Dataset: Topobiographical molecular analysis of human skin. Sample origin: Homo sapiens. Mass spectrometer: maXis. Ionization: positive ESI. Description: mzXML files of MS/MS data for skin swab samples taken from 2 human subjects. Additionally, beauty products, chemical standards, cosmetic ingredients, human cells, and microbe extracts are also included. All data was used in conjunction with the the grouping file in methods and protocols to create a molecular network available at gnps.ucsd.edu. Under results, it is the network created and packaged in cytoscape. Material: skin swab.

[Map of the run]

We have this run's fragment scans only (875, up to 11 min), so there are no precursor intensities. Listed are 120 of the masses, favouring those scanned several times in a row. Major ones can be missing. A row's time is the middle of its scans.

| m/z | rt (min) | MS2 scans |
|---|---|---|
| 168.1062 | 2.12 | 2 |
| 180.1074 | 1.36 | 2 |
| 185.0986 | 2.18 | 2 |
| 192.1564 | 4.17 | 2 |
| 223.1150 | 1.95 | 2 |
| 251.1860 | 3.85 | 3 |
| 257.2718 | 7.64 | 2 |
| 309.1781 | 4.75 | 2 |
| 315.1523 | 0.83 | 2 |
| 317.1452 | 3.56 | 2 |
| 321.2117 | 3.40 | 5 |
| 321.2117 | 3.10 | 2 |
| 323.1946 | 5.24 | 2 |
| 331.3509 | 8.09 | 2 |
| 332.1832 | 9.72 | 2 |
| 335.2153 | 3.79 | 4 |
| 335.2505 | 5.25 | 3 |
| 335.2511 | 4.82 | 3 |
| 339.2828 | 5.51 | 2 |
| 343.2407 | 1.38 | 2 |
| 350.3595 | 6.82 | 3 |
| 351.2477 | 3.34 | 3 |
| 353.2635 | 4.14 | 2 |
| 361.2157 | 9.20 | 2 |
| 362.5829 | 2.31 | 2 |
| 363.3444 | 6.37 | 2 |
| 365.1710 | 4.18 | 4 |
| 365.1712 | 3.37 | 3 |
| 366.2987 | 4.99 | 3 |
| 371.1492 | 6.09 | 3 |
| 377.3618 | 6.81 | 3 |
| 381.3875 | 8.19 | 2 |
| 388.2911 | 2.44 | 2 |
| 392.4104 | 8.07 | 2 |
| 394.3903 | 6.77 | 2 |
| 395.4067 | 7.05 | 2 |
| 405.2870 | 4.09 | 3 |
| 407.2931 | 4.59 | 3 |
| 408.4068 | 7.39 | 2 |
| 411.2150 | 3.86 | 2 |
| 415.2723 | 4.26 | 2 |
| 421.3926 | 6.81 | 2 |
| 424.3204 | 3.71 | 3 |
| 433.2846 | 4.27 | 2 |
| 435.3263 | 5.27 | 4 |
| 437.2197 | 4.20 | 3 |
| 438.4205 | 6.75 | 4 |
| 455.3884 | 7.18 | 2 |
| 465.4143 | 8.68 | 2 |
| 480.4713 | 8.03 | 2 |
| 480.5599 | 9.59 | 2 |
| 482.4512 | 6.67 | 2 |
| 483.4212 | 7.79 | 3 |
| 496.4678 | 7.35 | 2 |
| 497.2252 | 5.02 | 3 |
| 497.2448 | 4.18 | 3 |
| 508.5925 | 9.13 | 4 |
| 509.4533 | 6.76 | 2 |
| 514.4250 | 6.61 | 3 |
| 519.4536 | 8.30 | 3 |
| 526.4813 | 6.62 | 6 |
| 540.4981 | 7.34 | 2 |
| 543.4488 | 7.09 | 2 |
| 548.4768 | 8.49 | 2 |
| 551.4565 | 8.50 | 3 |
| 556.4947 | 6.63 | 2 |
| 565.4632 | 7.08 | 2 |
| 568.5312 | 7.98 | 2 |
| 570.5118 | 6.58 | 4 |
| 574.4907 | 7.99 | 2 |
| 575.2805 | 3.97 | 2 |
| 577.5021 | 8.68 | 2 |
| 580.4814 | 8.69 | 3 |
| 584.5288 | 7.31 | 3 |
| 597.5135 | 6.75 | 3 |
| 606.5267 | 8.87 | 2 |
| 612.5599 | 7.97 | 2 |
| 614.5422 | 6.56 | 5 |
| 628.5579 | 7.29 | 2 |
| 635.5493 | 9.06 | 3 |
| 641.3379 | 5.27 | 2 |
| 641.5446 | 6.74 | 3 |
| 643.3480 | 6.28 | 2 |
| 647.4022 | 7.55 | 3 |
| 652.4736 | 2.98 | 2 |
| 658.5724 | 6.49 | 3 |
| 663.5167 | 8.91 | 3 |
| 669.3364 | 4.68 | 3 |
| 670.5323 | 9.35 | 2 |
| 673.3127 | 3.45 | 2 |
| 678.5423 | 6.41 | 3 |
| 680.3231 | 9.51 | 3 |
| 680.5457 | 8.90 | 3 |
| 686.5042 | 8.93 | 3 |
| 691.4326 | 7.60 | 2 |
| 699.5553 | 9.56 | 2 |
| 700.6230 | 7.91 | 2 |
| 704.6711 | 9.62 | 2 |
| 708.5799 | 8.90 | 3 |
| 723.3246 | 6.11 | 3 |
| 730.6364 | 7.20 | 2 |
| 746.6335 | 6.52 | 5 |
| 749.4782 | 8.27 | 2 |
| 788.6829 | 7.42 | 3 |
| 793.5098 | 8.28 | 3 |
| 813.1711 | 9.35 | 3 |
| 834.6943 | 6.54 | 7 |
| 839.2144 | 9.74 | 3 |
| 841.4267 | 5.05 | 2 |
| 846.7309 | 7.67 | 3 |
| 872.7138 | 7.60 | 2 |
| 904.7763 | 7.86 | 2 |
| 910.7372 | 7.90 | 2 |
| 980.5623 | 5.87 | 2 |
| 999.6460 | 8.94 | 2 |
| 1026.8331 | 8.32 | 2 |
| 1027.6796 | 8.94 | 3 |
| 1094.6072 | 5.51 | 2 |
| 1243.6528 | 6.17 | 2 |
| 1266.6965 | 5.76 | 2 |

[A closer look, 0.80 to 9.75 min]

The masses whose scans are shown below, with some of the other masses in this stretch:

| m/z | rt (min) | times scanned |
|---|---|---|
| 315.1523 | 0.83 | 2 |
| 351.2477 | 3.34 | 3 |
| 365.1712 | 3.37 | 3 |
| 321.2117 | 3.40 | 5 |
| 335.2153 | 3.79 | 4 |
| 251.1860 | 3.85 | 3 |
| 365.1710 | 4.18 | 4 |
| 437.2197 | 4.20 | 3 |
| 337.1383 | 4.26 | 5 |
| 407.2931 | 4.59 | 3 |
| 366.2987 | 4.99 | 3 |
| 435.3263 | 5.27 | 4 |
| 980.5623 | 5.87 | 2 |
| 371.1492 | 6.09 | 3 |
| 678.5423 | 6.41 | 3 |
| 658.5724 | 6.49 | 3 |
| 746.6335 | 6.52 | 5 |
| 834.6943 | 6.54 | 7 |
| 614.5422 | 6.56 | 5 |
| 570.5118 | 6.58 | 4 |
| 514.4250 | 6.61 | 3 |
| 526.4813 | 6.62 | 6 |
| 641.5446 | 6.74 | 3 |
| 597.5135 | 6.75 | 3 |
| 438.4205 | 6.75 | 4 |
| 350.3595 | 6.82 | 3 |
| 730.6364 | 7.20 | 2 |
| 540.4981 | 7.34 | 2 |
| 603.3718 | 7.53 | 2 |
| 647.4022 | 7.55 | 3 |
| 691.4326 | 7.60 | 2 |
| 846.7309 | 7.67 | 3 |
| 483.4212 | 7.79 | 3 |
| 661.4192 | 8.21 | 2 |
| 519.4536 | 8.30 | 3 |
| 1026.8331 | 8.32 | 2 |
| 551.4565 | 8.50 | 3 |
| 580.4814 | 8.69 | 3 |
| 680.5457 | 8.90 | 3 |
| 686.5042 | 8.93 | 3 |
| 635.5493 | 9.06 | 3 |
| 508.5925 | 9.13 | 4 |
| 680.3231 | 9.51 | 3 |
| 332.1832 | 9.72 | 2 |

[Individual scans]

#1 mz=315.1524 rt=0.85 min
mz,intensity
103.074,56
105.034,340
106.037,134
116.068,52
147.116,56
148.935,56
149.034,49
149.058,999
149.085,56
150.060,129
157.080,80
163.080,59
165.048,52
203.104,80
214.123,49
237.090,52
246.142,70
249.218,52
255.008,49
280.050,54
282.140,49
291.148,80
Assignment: Ion formula probably C17H24NaO4+.
Chance of each structure for C17H24O4 [M+Na]+:
  2-octanoyloxyethyl benzoate, CCCCCCCC(=O)OCCOC(=O)c1ccccc1 0.19
  2-(2-ethylhexanoyloxy)ethyl benzoate, CCCCC(CC)C(=O)OCCOC(=O)c1ccccc1 0.05
  something else 0.76
Peaks:
  147.116 C11H15+
  105.034 C7H5O+
  103.074 C5H11O2+

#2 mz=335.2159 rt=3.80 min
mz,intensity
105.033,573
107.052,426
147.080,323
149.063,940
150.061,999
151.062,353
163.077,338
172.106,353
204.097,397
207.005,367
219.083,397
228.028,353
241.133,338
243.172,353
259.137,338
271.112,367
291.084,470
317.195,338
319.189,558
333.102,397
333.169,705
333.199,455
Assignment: Ion formula probably C18H32NaO4+. Another ion of the same compound would help confirm this.

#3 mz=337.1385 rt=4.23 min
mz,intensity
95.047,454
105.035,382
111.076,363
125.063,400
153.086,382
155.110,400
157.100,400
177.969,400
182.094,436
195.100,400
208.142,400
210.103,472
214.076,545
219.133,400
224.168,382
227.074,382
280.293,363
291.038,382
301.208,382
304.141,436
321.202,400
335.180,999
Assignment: Ion formula probably C19H22NaO4+. Another ion of the same compound would help confirm this.

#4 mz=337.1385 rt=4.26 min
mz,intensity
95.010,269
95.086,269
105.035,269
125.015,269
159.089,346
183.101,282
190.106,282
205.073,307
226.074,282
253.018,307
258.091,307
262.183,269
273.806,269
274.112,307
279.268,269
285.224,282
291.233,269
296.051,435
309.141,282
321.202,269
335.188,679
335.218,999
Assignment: Ion formula probably C19H22NaO4+. Another ion of the same compound would help confirm this.

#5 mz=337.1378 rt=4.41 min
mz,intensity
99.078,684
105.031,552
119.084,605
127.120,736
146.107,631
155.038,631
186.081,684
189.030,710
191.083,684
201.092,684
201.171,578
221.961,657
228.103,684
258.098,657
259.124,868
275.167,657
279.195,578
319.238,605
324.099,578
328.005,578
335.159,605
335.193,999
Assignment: Ion formula probably C19H22NaO4+. Another ion of the same compound would help confirm this.

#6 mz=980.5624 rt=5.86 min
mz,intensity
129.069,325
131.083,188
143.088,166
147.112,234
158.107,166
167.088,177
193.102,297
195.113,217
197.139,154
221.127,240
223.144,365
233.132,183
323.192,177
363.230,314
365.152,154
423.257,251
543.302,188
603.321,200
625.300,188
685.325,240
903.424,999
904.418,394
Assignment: C51H82NO17+; most likely C51H81NO17 as [M+H]+. No structure assigned. A better scan would help confirm this.
Chance of each structure for C51H81NO17 [M+H]+:
  CCCCOC(=O)C1C(O)CC2(O)CC(O)CC(O)C(O)CCC(O)CC(O)CC(=O)OC(C)C(C)C(O)C(C)C=CC=CC=CC=CC=CC=CC=CC(OC3OC(C)C(O)C(N)C3O)CC1O2 0.24
  CCCCOC(=O)C1C(O)CC2OC1CC(OC1OC(C)C(O)C(N)C1O)C=CC=CC=CC=CC=CC=CC=CC(C)C(O)C(C)C(C)OC(=O)CC(O)CC(O)CCC(O)C(O)CC(O)C2O 0.06
  something else 0.70
Peaks:
  685.325 C30H53O17+
  625.300 C28H49O15+
  603.321 C26H51O15+
  543.302 C24H47O13+
  423.257 C20H39O9+
  365.152 C26H21O2+
  363.230 C25H31O2+
  233.132 C18H17+
  193.102 C15H13+
  131.083 C10H11+
  129.069 C10H9+

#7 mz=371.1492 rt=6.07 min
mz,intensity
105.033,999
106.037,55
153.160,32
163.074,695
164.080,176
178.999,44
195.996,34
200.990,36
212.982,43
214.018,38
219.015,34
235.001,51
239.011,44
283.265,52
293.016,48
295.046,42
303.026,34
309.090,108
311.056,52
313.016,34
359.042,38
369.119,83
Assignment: Ion formula probably C21H23O6+. A better scan would help confirm this.
Peaks:
  163.074 C10H11O2+
  105.033 C7H5O+

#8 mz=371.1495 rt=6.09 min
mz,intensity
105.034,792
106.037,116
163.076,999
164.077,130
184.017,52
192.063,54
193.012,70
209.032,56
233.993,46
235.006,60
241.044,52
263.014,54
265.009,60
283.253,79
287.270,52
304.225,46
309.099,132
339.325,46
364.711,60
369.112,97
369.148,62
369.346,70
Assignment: Ion formula probably C21H23O6+. A better scan would help confirm this.
Peaks:
  193.012 C9H5O5+
  163.076 C10H11O2+
  105.034 C7H5O+

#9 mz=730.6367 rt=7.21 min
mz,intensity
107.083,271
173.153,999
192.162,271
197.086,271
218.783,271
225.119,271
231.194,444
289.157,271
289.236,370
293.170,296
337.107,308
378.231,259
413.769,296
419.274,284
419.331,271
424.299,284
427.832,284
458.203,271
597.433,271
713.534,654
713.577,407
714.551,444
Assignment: Ion formula probably C46H84NO5+.

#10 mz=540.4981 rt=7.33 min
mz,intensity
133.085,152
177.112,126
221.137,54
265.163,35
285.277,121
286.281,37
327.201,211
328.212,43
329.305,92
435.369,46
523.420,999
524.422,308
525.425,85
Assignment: Ion formula probably C33H66NO4+. Much of the strong signal is not assigned to this ion.

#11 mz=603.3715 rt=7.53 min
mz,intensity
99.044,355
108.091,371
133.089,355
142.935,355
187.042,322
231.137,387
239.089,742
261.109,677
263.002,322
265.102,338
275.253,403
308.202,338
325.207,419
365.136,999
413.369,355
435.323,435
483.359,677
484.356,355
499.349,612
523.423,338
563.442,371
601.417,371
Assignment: Ion formula probably C28H59O11S+. Another ion of the same compound would help confirm this.

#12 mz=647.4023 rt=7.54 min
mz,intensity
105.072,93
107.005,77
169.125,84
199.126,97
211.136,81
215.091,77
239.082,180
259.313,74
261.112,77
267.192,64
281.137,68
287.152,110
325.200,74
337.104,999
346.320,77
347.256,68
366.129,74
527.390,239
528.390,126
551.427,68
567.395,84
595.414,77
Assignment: Ion formula probably C30H63O12S+. Another ion of the same compound would help confirm this.

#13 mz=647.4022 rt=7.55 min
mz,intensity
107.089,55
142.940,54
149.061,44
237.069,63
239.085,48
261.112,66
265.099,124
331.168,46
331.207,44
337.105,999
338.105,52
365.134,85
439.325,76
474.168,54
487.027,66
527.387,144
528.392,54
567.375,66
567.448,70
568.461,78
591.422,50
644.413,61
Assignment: Ion formula probably C30H63O12S+. Another ion of the same compound would help confirm this.

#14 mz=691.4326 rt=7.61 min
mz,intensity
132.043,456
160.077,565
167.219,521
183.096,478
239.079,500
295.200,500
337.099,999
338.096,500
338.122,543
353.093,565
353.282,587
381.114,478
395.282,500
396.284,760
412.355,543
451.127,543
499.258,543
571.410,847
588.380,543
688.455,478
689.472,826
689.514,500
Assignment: Ion formula probably C32H67O13S+. Another ion of the same compound would help confirm this.

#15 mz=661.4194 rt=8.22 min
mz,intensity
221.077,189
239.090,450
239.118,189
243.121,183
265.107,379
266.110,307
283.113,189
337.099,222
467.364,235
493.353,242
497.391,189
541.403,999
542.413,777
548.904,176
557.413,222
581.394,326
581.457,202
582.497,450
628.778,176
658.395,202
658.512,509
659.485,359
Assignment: Ion formula probably C31H65O12S+. Another ion of the same compound would help confirm this.

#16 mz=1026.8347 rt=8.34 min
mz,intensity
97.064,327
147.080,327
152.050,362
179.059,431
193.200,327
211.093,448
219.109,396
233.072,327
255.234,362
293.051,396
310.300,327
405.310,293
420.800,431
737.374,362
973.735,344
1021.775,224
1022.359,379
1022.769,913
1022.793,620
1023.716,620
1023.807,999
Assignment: Ion formula probably C56H116NO14+. Another ion of the same compound would help confirm this.

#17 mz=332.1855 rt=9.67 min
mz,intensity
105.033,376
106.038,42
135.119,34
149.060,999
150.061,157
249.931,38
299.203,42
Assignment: Ion formula probably C19H26NO4+. A better scan would help confirm this.
Peaks:
  149.060 C9H9O2+
  105.033 C7H5O+

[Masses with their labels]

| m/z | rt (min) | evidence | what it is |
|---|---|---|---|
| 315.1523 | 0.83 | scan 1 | tentatively C17H24NaO4+ |
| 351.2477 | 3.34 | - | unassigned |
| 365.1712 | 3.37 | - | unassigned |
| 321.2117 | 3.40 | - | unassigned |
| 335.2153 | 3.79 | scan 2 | tentatively C18H32NaO4+ |
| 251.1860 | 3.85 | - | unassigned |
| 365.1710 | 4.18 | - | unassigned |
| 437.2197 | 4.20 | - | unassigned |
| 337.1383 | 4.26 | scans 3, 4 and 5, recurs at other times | tentatively C19H22NaO4+ (perhaps background, or a peak's tail) |
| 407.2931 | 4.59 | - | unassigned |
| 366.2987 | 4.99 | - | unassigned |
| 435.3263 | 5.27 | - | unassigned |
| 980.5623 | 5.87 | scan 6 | probably C51H81NO17 [M+H]+ |
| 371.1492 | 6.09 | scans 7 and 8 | tentatively C21H23O6+ |
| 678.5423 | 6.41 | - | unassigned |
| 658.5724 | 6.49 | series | probably a PEG-type polymer or detergent, in a series with steps of C2H4O |
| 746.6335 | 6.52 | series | probably a PEG-type polymer or detergent, in a series with steps of C2H4O |
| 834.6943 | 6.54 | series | probably a PEG-type polymer or detergent, in a series with steps of C2H4O |
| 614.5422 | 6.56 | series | probably a PEG-type polymer or detergent, in a series with steps of C2H4O |
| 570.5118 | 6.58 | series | probably a PEG-type polymer or detergent, in a series with steps of C2H4O |
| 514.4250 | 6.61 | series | probably a PEG-type polymer or detergent, in a series with steps of C2H4O |
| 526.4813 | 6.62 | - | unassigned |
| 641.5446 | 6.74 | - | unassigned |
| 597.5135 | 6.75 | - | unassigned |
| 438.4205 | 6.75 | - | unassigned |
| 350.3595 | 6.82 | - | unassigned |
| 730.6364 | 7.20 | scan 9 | tentatively C46H84NO5+ |
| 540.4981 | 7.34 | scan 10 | tentatively C33H66NO4+ (the spectrum may be mixed) |
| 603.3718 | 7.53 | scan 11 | tentatively C28H59O11S+, in a PEG-type series, so probably a contaminant |
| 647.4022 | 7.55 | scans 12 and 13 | tentatively C30H63O12S+, in a PEG-type series, so probably a contaminant |
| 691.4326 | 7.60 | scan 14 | tentatively C32H67O13S+, in a PEG-type series, so probably a contaminant |
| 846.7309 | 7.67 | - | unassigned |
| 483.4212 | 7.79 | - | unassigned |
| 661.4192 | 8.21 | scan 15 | tentatively C31H65O12S+ |
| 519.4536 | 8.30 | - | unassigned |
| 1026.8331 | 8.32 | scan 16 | tentatively C56H116NO14+ |
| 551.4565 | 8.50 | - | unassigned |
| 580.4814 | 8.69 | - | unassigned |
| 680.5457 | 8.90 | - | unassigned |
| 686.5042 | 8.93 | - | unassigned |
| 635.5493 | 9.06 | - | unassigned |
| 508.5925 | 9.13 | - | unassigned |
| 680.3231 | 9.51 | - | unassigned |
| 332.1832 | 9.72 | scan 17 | tentatively C19H26NO4+ |